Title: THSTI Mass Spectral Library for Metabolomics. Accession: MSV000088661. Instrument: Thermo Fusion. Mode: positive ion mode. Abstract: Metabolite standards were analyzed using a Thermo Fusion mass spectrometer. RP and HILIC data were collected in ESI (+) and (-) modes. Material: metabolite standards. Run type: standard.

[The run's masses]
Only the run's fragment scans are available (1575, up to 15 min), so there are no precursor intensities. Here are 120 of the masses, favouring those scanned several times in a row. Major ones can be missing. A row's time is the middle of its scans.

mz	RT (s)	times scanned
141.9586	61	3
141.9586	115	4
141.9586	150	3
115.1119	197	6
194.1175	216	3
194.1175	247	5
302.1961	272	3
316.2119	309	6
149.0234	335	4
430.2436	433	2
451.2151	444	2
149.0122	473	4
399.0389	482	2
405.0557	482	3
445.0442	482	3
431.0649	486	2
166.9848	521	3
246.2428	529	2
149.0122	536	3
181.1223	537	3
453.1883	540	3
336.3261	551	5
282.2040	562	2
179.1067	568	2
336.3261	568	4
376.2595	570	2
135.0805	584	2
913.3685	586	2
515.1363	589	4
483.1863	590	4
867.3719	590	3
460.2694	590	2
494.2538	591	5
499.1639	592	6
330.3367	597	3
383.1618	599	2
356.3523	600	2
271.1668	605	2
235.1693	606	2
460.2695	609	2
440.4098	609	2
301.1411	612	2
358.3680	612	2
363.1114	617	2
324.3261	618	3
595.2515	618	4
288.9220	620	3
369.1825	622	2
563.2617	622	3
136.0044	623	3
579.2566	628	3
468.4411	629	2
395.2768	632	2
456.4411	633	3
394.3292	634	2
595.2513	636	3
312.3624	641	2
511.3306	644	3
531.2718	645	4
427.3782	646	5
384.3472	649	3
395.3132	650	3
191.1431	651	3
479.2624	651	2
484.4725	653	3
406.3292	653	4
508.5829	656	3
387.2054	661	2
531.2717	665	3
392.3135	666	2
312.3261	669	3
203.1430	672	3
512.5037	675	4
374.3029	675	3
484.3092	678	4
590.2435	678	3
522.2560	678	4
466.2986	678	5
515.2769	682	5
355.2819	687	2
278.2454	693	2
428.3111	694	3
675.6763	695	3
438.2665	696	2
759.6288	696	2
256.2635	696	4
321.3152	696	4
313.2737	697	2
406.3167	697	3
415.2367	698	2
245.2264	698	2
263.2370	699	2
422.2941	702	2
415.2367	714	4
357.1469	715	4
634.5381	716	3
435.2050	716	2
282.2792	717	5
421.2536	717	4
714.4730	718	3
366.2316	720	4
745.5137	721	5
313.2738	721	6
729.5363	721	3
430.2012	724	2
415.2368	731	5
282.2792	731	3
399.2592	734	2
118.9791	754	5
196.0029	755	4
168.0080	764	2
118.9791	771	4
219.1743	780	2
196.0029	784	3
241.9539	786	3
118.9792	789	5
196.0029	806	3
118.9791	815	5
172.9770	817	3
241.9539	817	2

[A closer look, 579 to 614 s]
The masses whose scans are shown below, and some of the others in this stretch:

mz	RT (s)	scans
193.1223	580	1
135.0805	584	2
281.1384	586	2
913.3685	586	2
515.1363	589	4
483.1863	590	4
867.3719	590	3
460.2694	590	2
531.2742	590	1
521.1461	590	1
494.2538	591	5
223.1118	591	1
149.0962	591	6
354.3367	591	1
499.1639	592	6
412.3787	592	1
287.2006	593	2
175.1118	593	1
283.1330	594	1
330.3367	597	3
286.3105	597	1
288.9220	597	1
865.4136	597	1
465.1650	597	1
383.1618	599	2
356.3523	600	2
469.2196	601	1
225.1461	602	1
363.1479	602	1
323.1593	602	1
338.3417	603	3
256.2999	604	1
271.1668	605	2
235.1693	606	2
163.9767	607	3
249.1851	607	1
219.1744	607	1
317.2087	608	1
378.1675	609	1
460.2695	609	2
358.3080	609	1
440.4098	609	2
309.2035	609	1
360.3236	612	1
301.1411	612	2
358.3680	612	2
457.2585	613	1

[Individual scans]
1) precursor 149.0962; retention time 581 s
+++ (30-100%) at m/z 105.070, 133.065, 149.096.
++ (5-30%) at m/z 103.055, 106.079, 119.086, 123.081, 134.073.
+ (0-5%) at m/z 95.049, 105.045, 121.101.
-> Ion formula C10H13O+; adduct and structure open. Confidence 1.00.
Fragment ions:
- 149.096 C10H13O+ (precursor)
- 133.065 C9H9O+
- 123.081 C8H11O+
- 121.101 C9H13+
- 119.086 C9H11+
- 106.079 C8H10+•
- 105.070 C8H9+
- 103.055 C8H7+

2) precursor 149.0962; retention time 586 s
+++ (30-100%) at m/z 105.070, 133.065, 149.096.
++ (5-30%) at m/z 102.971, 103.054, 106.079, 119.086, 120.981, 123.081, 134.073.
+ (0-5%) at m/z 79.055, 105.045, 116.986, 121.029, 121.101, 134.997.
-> Ion formula C10H13O+; adduct and structure open. Confidence 1.00.
Fragment ions:
- 149.096 C10H13O+ (precursor)
- 133.065 C9H9O+
- 123.081 C8H11O+
- 121.101 C9H13+
- 119.086 C9H11+
- 106.079 C8H10+•
- 105.070 C8H9+
- 103.054 C8H7+

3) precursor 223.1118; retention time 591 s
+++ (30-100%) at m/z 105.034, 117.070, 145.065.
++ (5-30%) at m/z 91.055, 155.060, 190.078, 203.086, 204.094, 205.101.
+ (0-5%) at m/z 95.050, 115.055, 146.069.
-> Likely formula C16H14O ([M+H]+, ion C16H15O+). Confidence 0.88.
Possible structures for C16H14O [M+H]+ (probability):
- Dypnone, CC(=CC(=O)c1ccccc1)c1ccccc1 (0.27)
- 2-methyl-1,3-diphenylprop-2-en-1-one, CC(=Cc1ccccc1)C(=O)c1ccccc1 (0.04)
- none of these (0.69)
Fragment ions:
- 205.101 C16H13+
- 145.065 C10H9O+
- 117.070 C9H9+
- 115.055 C9H7+
- 105.034 C7H5O+
- 91.055 C7H7+

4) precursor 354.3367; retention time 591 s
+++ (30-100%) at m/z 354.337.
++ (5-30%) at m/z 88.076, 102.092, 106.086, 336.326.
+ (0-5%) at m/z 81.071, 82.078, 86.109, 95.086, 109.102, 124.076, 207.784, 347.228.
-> Ion formula C22H44NO2+; adduct and structure open. Confidence 1.00.
Possible structures for C22H43NO2 [M+H]+ (probability):
- CCCCCC=CCC=CCCCCCCCCN(CCO)CCO (0.24)
- none of these (0.76)
Fragment ions:
- 354.337 C22H44NO2+ (precursor)
- 336.326 C22H42NO+
- 124.076 C7H10NO+
- 109.102 C8H13+
- 106.086 C4H12NO2+
- 102.092 C5H12NO+
- 95.086 C7H11+
- 88.076 C4H10NO+
- 81.071 C6H9+

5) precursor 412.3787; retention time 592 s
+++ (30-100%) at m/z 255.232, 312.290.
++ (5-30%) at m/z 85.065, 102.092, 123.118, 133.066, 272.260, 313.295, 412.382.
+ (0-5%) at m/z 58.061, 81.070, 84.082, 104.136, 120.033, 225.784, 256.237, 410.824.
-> Likely formula C25H49NO3 ([M+H]+, ion C25H50NO3+). Confidence 0.89. Class: Fatty Acyls.
Possible structures for C25H49NO3 [M+H]+ (probability):
- CCCCCCCCCCCCCC(=O)OCCN1C(C)(C)CC(O)CC1(C)C (in silico) (0.18)
- none of these (0.82)
Fragment ions:
- 412.382 C25H50NO3+ (precursor)
- 312.290 C19H38NO2+
- 255.232 C16H31O2+
- 133.066 C9H9O+
- 123.118 C9H15+
- 102.092 C5H12NO+
- 85.065 C5H9O+
- 84.082 C5H10N+

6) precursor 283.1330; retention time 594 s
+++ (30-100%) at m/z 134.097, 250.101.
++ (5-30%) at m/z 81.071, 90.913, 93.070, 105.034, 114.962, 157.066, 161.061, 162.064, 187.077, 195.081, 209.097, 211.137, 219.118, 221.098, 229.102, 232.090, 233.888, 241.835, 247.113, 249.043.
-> Neutral losses: 2 H2O to 247.113, 3 H2O to 229.102, CH2O2 + H2O to 219.118. Small ions: 134.097 C9H12N+, 93.070 C7H9+.

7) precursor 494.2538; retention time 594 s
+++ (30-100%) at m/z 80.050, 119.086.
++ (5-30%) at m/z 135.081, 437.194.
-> Formula C29H35NO6 ([M+H]+), rings plus double bonds: 13. No structure assigned.
Fragment ions:
- 135.081 C9H11O+
- 119.086 C9H11+
- 80.050 C5H6N+

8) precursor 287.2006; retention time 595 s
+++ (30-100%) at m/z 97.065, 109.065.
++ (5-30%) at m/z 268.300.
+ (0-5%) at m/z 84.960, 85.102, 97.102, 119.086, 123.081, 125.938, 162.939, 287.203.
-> Tentatively 4-Androstene-3,17-dione, CC12CCC3C(CCC4=CC(=O)CCC43C)C1CCC2=O or a related isomer (C19H26O2, [M+H]+). Confidence 0.62. Class: Steroids and steroid derivatives.
Possible structures for C19H26O2 [M+H]+ (probability):
- 4-Androstene-3,17-dione, CC12CCC3C(CCC4=CC(=O)CCC43C)C1CCC2=O (0.30)
- CC1C(=O)CCC2C1CC1C2CCC2=CC(=O)CCC21C (0.04)
- none of these (0.66)
Fragment ions:
- 287.203 C19H27O2+ (precursor)
- 123.081 C8H11O+
- 109.065 C7H9O+
- 97.065 C6H9O+

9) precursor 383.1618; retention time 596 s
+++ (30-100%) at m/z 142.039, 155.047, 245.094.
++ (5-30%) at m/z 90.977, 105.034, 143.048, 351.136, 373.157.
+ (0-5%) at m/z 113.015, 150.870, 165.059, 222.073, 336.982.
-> Likely formula C24H24O3 ([M+Na]+, ion C24H24NaO3+). Confidence 0.95.
Fragment ions:
- 351.136 C23H20NaO2+
- 245.094 C16H14NaO+
- 155.047 C9H8NaO+
- 142.039 C8H7NaO+•
- 105.034 C7H5O+

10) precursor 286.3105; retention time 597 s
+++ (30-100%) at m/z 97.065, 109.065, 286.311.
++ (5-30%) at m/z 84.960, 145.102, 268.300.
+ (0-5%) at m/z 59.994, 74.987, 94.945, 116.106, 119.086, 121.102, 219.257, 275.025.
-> Likely formula C18H39NO ([M+H]+, ion C18H40NO+).

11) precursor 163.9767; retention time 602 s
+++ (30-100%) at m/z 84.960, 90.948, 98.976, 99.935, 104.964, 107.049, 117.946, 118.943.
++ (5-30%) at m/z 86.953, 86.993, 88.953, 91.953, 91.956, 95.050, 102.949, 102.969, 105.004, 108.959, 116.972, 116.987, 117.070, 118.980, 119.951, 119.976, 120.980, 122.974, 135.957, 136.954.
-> Likely inorganic or metal-containing ion. Confidence 0.80.

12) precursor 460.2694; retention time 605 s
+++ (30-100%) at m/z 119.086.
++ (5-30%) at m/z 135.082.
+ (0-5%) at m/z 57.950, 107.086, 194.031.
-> Ion formula C26H38NO6+; adduct and structure open. This scan alone may not settle the call. Confidence 0.92.
Fragment ions:
- 135.082 C9H11O+
- 119.086 C9H11+

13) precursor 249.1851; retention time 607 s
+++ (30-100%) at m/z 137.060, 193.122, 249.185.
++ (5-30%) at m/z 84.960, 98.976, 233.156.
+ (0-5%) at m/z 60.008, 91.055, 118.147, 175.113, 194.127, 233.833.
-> [M+H]+ of C16H24O2, probably 3',5'-Bis(tert-butyl)-4'-hydroxyacetophenone, CC(=O)c1cc(C(C)(C)C)c(O)c(C(C)(C)C)c1. Confidence 0.84.
Possible structures for C16H24O2 [M+H]+ (probability):
- 3',5'-Bis(tert-butyl)-4'-hydroxyacetophenone, CC(=O)c1cc(C(C)(C)C)c(O)c(C(C)(C)C)c1 (0.84)
- 1-(3,5-dibutyl-4-hydroxyphenyl)ethanone, CCCCc1cc(C(C)=O)cc(CCCC)c1O (0.04)
- none of these (0.12)
Fragment ions:
- 249.185 C16H25O2+ (precursor)
- 193.122 C12H17O2+ (*c1cc(C(C)=O)cc(C(C)(C)C)c1O)
- 175.113 C12H15O+
- 137.060 C8H9O2+

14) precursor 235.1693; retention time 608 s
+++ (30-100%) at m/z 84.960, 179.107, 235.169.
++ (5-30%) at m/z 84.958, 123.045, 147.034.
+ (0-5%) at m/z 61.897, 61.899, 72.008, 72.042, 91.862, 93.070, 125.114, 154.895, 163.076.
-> Likely formula C15H22O2 ([M+H]+, ion C15H23O2+). Confidence 0.98.
Fragment ions:
- 235.169 C15H23O2+ (precursor)
- 179.107 C11H15O2+
- 163.076 C10H11O2+
- 123.045 C7H7O2+
- 93.070 C7H9+

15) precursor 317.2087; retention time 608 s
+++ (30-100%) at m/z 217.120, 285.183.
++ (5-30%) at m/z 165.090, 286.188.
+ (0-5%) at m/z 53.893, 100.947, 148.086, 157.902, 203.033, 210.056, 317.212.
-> Tentative formulas, best first: C18H30NaO3+, score 0.17. Neutral losses: CH4O to 285.183.

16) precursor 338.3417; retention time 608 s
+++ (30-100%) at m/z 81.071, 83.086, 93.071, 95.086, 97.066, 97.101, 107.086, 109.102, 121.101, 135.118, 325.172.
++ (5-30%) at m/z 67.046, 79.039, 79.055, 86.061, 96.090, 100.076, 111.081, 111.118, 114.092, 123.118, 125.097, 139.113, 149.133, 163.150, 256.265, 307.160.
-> Likely formula C22H43NO ([M+H]+, ion C22H44NO+). Confidence 0.93.
Fragment ions:
- 256.265 C16H34NO+
- 149.133 C11H17+
- 139.113 C9H15O+
- 135.118 C10H15+
- 125.097 C8H13O+
- 123.118 C9H15+
- 121.101 C9H13+
- 114.092 C6H12NO+
- 111.118 C8H15+
- 111.081 C7H11O+
- 109.102 C8H13+
- 107.086 C8H11+
- 100.076 C5H10NO+
- 97.101 C7H13+
- 97.066 C6H9O+
- 95.086 C7H11+
- 93.071 C7H9+
- 86.061 C4H8NO+
- 83.086 C6H11+
- 81.071 C6H9+
- 79.055 C6H7+

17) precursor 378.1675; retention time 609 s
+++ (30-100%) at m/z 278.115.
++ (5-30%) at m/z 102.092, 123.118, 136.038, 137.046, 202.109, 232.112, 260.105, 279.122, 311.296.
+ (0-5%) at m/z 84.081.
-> Tentative composition C21H25NNaO4+. Confidence 0.61.
Possible structures for C21H25NO4 [M+Na]+ (probability):
- COC(=O)C(Cc1ccc(-c2ccccc2)cc1)NC(=O)OC(C)(C)C (0.11)
- none of these (0.89)
Fragment ions:
- 278.115 C16H17NNaO2+
- 260.105 C16H15NNaO+
- 232.112 C17H14N+
- 202.109 C9H16NO4+
- 136.038 C5H7NNaO2+
- 123.118 C9H15+
- 102.092 C5H12NO+

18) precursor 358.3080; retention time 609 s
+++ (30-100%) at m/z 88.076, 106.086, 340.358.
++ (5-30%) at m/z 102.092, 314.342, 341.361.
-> Small ions: 106.086 C4H12NO2+, 102.092 C5H12NO+, 88.076 C4H10NO+.

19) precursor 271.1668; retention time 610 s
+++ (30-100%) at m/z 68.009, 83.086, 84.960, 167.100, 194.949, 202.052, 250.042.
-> Comes out with scan 13, and the two masses fit one molecule, C16H24O2, as [M+H]+ there and [M+Na]+ here. That would make the ion C16H24NaO2+.

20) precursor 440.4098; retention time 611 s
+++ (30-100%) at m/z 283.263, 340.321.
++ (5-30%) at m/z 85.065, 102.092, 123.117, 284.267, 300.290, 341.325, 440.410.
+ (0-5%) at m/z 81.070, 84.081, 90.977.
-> Likely formula C27H53NO3 ([M+H]+, ion C27H54NO3+). Confidence 0.97.
Possible structures for C27H53NO3 [M+H]+ (probability):
- CCCCCCCCCCCCCCCC(=O)OCCN1C(C)(C)CC(O)CC1(C)C (in silico) (0.20)
- none of these (0.80)
Fragment ions:
- 440.410 C27H54NO3+ (precursor)
- 340.321 C21H42NO2+
- 300.290 C18H38NO2+
- 283.263 C18H35O2+
- 123.117 C9H15+
- 102.092 C5H12NO+
- 85.065 C5H9O+

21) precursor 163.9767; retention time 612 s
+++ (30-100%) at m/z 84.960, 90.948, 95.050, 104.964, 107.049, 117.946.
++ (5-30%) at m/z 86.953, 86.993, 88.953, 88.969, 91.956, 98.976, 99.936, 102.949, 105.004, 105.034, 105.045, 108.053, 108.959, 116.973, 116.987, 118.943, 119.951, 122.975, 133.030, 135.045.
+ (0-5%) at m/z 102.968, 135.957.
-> Likely inorganic or metal-containing ion. Confidence 0.80.

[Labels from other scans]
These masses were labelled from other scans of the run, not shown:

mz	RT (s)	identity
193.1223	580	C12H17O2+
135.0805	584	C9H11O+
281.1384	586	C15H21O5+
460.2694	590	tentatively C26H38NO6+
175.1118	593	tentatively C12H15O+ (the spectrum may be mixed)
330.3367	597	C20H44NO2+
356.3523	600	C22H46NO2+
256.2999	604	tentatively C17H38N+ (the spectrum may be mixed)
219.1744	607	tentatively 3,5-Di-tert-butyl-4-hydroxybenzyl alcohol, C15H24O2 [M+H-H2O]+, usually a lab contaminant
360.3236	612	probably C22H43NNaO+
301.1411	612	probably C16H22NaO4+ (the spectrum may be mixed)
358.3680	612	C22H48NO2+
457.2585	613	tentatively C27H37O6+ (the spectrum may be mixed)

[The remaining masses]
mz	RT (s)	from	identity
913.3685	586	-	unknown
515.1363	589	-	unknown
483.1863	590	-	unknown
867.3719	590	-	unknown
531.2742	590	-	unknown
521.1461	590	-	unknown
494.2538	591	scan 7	probably C29H35NO6 [M+H]+
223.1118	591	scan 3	probably C16H14O [M+H]+
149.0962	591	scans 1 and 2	C10H13O+
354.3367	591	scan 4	C22H44NO2+
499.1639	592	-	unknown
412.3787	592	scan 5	probably C25H49NO3 [M+H]+
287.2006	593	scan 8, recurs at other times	tentatively 4-Androstene-3,17-dione or an isomer, C19H26O2 [M+H]+ (perhaps background, or a peak's tail)
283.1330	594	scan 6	unknown
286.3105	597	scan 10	probably C18H39NO [M+H]+
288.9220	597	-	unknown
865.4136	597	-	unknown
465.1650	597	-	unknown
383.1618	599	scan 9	probably C24H24O3 [M+Na]+
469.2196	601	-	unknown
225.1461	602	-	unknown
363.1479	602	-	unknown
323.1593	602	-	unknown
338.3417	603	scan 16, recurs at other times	probably C22H43NO [M+H]+ (perhaps background, or a peak's tail)
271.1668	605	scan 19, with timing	probably [M+Na]+ of the molecule that gives 249.1851 (likely 3',5'-Bis(tert-butyl)-4'-hydroxyacetophenone), usually a lab contaminant
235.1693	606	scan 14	probably C15H22O2 [M+H]+
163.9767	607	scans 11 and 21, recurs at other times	probably an inorganic or metal-containing ion (perhaps background, or a peak's tail)
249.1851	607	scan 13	likely 3',5'-Bis(tert-butyl)-4'-hydroxyacetophenone, C16H24O2 [M+H]+, usually a lab contaminant
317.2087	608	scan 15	unknown
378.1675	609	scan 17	tentatively C21H25NNaO4+
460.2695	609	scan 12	probably C26H38NO6+
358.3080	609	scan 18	unknown
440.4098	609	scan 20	probably C27H53NO3 [M+H]+
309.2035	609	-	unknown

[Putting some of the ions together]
- At 607 s, 2 masses probably come from one molecule, likely 3',5'-Bis(tert-butyl)-4'-hydroxyacetophenone (C16H24O2), usually a lab contaminant: 249.1851 [M+H]+ and 271.1668 [M+Na]+.